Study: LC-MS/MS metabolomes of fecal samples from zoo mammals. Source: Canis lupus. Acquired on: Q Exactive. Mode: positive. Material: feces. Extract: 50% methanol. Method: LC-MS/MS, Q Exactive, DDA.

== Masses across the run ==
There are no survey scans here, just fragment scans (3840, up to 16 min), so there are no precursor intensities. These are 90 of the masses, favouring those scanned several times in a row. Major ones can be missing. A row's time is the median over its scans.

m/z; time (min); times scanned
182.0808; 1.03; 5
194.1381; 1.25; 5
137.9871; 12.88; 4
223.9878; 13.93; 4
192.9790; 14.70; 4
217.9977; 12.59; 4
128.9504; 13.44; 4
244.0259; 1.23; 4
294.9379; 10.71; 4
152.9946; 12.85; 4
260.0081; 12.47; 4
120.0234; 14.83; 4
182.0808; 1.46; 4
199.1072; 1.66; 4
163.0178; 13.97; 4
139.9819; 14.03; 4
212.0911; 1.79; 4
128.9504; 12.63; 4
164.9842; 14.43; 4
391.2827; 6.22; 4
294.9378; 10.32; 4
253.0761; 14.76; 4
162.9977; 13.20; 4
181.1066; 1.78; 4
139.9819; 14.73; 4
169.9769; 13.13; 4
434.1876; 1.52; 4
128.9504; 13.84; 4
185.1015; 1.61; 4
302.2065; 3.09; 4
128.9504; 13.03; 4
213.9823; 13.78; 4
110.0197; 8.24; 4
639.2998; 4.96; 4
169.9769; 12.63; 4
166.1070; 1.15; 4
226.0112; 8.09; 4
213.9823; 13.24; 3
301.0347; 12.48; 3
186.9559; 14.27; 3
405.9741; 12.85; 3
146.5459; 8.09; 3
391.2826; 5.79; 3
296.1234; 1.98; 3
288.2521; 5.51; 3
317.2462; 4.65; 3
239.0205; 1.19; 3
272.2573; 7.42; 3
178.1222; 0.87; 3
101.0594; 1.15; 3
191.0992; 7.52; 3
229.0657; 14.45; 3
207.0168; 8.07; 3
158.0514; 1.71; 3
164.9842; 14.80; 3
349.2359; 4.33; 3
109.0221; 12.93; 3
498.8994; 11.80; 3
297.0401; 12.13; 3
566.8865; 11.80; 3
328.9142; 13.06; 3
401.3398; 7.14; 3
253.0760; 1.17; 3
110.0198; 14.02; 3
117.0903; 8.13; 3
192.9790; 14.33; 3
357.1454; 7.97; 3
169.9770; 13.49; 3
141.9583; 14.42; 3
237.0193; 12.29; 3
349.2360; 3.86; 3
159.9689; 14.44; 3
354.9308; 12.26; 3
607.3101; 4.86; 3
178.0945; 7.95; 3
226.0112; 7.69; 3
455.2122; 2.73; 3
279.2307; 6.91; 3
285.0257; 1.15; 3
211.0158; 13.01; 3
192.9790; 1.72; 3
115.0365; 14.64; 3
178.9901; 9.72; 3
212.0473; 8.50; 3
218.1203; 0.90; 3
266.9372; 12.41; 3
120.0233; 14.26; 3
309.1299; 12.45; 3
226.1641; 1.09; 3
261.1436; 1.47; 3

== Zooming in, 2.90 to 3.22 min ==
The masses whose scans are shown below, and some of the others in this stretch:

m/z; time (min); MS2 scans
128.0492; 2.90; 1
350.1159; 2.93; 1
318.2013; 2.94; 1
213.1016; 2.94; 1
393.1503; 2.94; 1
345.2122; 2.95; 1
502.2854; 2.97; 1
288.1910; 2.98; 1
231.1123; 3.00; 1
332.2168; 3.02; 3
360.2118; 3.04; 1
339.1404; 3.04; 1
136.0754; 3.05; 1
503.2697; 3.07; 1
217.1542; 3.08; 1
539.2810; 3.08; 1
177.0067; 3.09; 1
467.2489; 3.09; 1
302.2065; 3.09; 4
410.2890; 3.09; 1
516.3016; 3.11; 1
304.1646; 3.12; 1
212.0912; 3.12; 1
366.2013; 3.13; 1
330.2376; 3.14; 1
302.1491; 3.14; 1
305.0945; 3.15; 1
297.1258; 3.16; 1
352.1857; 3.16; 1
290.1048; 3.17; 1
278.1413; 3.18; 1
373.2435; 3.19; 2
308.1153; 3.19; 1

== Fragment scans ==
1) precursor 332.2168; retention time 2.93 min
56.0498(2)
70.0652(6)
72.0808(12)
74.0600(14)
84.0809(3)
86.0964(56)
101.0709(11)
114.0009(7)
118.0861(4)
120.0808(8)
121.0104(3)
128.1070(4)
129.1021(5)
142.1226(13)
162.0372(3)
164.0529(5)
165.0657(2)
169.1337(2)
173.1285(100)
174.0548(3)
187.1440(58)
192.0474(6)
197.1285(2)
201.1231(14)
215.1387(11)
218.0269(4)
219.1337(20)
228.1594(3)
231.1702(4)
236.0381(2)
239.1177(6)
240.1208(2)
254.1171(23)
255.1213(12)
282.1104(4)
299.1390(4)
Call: Likely formula C15H29N3O5 ([M+H]+, ion C15H30N3O5+). Estimated probability 0.95.
Ranked candidates for C15H29N3O5 [M+H]+: 0.20 Thr-Val-Leu, CC(C)CC(NC(=O)C(NC(=O)C(N)C(C)O)C(C)C)C(=O)O; 0.14 Thr-Val-Ile, CCC(C)C(NC(=O)C(NC(=O)C(N)C(C)O)C(C)C)C(=O)O; 0.66 something else

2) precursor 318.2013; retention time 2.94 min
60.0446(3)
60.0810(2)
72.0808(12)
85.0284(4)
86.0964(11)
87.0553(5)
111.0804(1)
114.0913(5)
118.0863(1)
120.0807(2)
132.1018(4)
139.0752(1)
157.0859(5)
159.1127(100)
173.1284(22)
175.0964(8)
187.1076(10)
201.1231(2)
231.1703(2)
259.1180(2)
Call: Likely formula C14H27N3O5 ([M+H]+, ion C14H28N3O5+). Estimated probability 0.96. Likely class: Carboxylic acids and derivatives.
Ranked candidates for C14H27N3O5 [M+H]+: 0.25 Ser-Val-Leu, CC(C)CC(NC(=O)C(NC(=O)C(N)CO)C(C)C)C(=O)O; 0.12 Ser-Val-Ile, CCC(C)C(NC(=O)C(NC(=O)C(N)CO)C(C)C)C(=O)O; 0.63 something else

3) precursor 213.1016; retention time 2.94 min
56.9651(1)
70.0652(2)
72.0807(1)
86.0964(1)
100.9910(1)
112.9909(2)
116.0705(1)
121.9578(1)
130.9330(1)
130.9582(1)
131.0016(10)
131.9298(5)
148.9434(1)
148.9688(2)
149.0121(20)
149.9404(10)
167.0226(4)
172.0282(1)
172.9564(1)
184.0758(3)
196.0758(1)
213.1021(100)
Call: Tentative composition C13H13N2O+. This ion alone may not settle the call.

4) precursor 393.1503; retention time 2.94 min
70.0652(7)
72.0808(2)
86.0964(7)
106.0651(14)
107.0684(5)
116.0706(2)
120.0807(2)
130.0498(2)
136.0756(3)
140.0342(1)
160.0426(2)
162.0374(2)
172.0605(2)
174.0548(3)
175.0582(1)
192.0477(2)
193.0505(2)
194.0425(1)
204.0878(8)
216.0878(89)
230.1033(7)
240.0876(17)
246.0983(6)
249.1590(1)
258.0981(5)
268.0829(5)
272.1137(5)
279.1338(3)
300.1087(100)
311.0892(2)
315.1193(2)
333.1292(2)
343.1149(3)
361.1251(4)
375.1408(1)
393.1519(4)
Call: [M+H]+ of C16H20N6O6; best candidate, uncertain: COC(=O)NC(C(=O)OC)C(O)Cc1c(C)nc2n(C)c3nc[nH]c3c(=O)n12. Estimated probability 0.65. Likely class: Carboxylic acids and derivatives.
Ranked candidates for C16H20N6O6 [M+H]+: 0.65 COC(=O)NC(C(=O)OC)C(O)Cc1c(C)nc2n(C)c3nc[nH]c3c(=O)n12; 0.03 COC(=O)NC(CC(O)c1c(C)nc2n(C)c3nc[nH]c3c(=O)n12)C(=O)OC (in silico); 0.32 something else

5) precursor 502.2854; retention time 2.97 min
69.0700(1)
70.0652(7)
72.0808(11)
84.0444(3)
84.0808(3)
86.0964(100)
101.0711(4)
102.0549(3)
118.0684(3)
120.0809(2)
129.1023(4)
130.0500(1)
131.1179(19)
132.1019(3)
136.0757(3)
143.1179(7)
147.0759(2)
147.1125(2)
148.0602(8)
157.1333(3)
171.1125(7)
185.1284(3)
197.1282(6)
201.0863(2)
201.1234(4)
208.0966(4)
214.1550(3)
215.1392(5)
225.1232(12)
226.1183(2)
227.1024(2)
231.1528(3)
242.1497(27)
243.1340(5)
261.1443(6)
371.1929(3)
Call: Ion formula C22H40N5O8+; adduct and structure open. Estimated probability 1.00.

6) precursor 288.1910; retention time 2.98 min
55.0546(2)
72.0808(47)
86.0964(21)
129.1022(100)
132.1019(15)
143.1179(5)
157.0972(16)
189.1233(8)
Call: Likely formula C13H25N3O4 ([M+H]+, ion C13H26N3O4+). Estimated probability 1.00.
Ranked candidates for C13H25N3O4 [M+H]+: 0.32 Gly-Val-Leu, CC(C)CC(NC(=O)C(NC(=O)CN)C(C)C)C(=O)O; 0.07 Gly-Val-Ile, CCC(C)C(NC(=O)C(NC(=O)CN)C(C)C)C(=O)O; 0.61 something else

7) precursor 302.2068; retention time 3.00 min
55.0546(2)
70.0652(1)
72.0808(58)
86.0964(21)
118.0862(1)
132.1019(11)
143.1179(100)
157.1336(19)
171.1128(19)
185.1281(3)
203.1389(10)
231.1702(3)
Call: Likely formula C14H27N3O4 ([M+H]+, ion C14H28N3O4+). Estimated probability 0.99.
Ranked candidates for C14H27N3O4 [M+H]+: 0.18 Ala-Val-Ile, CCC(C)C(NC(=O)C(NC(=O)C(C)N)C(C)C)C(=O)O; 0.12 Ala-Val-Leu, CC(C)CC(NC(=O)C(NC(=O)C(C)N)C(C)C)C(=O)O; 0.70 something else

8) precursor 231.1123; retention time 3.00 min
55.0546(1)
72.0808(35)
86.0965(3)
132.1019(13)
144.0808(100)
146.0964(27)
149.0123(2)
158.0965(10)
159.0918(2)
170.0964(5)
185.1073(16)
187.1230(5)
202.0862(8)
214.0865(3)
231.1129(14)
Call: Likely formula C13H14N2O2 ([M+H]+, ion C13H15N2O2+). Estimated probability 0.97.
Ranked candidates for C13H14N2O2 [M+H]+: 0.08 CC1(C(=O)O)NCCc2c1[nH]c1ccccc21; 0.05 CN1Cc2[nH]c3ccccc3c2CC1C(=O)O; 0.05 Tetrahydroharman-3-carboxylic acid, CC1NC(C(=O)O)Cc2c1[nH]c1ccccc21; 0.82 something else

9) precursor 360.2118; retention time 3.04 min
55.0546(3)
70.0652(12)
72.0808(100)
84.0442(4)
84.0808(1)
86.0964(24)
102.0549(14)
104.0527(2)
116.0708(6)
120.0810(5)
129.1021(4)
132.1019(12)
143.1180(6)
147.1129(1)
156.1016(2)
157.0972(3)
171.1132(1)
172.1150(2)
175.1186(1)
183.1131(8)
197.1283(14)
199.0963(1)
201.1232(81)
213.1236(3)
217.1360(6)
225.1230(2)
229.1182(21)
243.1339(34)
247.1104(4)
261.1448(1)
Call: Likely formula C16H29N3O6 ([M+H]+, ion C16H30N3O6+). Estimated probability 0.96.
Ranked candidates for C16H29N3O6 [M+H]+: 0.07 Val-Glu-Ile, CCC(C)C(NC(=O)C(CCC(=O)O)NC(=O)C(N)C(C)C)C(=O)O; 0.03 Glu-Val-Ile, CCC(C)C(NC(=O)C(NC(=O)C(N)CCC(=O)O)C(C)C)C(=O)O; 0.90 something else

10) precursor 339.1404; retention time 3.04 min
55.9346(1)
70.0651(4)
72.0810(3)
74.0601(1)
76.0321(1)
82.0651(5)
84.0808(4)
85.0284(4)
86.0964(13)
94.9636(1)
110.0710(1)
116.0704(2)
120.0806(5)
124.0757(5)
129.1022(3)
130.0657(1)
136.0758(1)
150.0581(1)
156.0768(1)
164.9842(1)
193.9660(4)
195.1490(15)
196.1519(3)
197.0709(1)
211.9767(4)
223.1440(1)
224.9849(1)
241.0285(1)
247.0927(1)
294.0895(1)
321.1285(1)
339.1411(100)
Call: By mass alone: 124.0757 C7H10NO+, 120.0806 C8H10N+, 86.0964 C5H12N+, 85.0284 C4H5O2+, 82.0651 C5H8N+. Often a marker: 120.0806 (phenylalanine immonium), 86.0964 (leucine or isoleucine immonium); isomers are possible. Tentative formulas, best first: C13H19N6O5+ 0.61. Top candidate: [M+H]+ of C13H18N6O5.

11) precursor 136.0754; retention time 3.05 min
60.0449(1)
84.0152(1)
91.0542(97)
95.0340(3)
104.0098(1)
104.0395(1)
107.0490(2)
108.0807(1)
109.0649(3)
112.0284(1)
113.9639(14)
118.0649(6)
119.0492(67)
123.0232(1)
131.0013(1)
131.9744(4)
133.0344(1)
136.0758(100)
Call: Ion formula C8H10NO+; adduct and structure open. Estimated probability 1.00.

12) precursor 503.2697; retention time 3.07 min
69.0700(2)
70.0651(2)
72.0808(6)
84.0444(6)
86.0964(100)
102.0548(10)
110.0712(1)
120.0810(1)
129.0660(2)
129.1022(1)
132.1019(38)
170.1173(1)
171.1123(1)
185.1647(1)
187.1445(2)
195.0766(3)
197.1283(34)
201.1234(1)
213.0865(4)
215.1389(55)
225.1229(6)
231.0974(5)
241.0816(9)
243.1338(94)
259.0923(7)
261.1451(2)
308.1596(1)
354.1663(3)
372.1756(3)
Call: [M+H]+ of C22H38N4O9; a weak lead is CC(C)CC(N)C(=O)NC(CCC(=O)O)C(=O)NC(CCC(=O)O)C(=O)NC(CC(C)C)C(=O)O or something close to it. Estimated probability 0.52. Likely class: Polypeptides.
Ranked candidates for C22H38N4O9 [M+H]+: 0.34 CC(C)CC(N)C(=O)NC(CCC(=O)O)C(=O)NC(CCC(=O)O)C(=O)NC(CC(C)C)C(=O)O; 0.66 something else

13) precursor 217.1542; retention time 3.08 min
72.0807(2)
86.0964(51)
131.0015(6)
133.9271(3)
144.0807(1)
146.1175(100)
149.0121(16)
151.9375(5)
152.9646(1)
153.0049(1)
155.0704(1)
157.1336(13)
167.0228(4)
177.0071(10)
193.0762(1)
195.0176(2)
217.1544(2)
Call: Likely formula C10H20N2O3 ([M+H]+, ion C10H21N2O3+). Estimated probability 0.96. Likely class: Carboxylic acids and derivatives.

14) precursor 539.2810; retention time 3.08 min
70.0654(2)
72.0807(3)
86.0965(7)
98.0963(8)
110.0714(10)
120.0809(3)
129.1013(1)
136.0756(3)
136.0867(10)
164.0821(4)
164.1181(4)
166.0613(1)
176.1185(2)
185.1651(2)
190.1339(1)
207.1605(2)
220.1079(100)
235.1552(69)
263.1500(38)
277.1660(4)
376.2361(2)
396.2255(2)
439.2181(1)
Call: Tentative composition C24H39N6O8+. This ion alone may not settle the call. Estimated probability 0.50.

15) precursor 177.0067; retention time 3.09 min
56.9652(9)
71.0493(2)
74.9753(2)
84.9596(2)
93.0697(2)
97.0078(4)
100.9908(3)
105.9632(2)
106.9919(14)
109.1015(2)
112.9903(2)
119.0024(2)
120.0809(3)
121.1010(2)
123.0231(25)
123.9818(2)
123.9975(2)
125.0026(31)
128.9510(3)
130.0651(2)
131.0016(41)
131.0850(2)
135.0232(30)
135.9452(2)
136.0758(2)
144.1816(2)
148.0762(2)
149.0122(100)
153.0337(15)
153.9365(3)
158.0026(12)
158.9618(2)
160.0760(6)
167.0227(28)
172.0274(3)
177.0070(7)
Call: Reads as calcium adduct ion (CaC5H8NO2Na+). Estimated probability 0.93.

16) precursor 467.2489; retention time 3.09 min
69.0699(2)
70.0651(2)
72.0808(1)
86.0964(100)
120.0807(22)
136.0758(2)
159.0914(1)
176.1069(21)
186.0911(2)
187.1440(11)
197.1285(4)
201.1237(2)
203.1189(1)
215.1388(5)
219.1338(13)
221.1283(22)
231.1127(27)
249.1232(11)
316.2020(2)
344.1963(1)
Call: Ion formula C22H35N4O7+; adduct and structure open. Estimated probability 1.00. Likely class: Polypeptides.

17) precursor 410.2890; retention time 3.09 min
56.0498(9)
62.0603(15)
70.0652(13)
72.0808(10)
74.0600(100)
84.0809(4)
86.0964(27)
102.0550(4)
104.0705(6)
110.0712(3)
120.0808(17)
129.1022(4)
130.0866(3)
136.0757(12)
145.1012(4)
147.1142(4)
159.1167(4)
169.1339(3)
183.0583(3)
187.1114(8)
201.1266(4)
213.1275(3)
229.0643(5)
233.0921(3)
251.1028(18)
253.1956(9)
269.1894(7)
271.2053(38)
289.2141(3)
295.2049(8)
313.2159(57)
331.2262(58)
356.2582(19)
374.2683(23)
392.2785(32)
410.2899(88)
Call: Likely formula C23H39NO5 ([M+H]+, ion C23H40NO5+). Estimated probability 0.71.

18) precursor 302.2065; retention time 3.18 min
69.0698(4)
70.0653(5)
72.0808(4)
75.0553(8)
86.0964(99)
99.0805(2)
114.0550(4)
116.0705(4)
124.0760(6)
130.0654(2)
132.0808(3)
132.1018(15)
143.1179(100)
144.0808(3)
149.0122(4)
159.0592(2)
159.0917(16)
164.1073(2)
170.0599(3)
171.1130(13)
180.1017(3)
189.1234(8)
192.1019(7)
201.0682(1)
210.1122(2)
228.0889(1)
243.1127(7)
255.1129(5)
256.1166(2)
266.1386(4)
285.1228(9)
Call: Likely formula C14H27N3O4 ([M+H]+, ion C14H28N3O4+). Estimated probability 0.98.
Ranked candidates for C14H27N3O4 [M+H]+: 0.13 CC(C)CC(N)C(=O)NCC(=O)NC(CC(C)C)C(=O)O; 0.08 Leu-Gly-Ile, CCC(C)C(NC(=O)CNC(=O)C(N)CC(C)C)C(=O)O; 0.07 Ile-Gly-Leu, CCC(C)C(N)C(=O)NCC(=O)NC(CC(C)C)C(=O)O; 0.05 Ile-Gly-Ile, CCC(C)C(N)C(=O)NCC(=O)NC(C(=O)O)C(C)CC; 0.67 something else

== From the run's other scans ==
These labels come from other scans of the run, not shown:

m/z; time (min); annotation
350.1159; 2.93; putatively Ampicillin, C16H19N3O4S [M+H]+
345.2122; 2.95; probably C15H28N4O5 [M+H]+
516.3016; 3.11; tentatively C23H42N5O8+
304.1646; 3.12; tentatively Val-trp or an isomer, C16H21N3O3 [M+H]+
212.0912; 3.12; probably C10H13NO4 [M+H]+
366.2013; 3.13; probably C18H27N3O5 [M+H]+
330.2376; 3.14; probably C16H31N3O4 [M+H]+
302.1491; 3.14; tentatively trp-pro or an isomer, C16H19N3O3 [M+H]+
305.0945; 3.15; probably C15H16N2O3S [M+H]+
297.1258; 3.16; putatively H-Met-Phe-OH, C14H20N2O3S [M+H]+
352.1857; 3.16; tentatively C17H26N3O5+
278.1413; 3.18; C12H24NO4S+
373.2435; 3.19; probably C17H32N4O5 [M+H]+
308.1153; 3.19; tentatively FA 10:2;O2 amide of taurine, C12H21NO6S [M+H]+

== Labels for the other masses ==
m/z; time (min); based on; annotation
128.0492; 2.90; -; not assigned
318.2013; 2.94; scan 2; probably C14H27N3O5 [M+H]+
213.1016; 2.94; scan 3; tentatively C13H13N2O+
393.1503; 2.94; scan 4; tentatively COC(=O)NC(C(=O)OC)C(O)Cc1c(C)nc2n(C)c3nc[nH]c3c(=O)n12, C16H20N6O6 [M+H]+
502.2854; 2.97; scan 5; C22H40N5O8+
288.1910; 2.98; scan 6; probably C13H25N3O4 [M+H]+
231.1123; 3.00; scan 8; probably C13H14N2O2 [M+H]+
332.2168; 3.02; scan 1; probably C15H29N3O5 [M+H]+
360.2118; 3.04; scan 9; probably C16H29N3O6 [M+H]+
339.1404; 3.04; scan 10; not assigned
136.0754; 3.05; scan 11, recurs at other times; C8H10NO+ (perhaps background, or a peak's tail)
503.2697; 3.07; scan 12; tentatively CC(C)CC(N)C(=O)NC(CCC(=O)O)C(=O)NC(CCC(=O)O)C(=O)NC(CC(C)C)C(=O)O or an isomer, C22H38N4O9 [M+H]+
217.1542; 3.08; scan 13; probably C10H20N2O3 [M+H]+
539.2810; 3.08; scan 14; tentatively C24H39N6O8+
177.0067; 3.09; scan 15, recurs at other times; probably a calcium adduct ion (perhaps background, or a peak's tail)
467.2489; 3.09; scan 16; C22H35N4O7+
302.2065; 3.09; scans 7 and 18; probably C14H27N3O4 [M+H]+
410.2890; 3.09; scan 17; probably C23H39NO5 [M+H]+
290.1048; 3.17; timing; probably [M+H-H2O]+ of the molecule that gives 308.1153 (tentatively FA 10:2;O2 amide of taurine)

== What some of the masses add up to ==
- At 3.19 min, 2 masses probably come from one molecule, tentatively FA 10:2;O2 amide of taurine (C12H21NO6S): 308.1153 [M+H]+ and 290.1048 [M+H-H2O]+.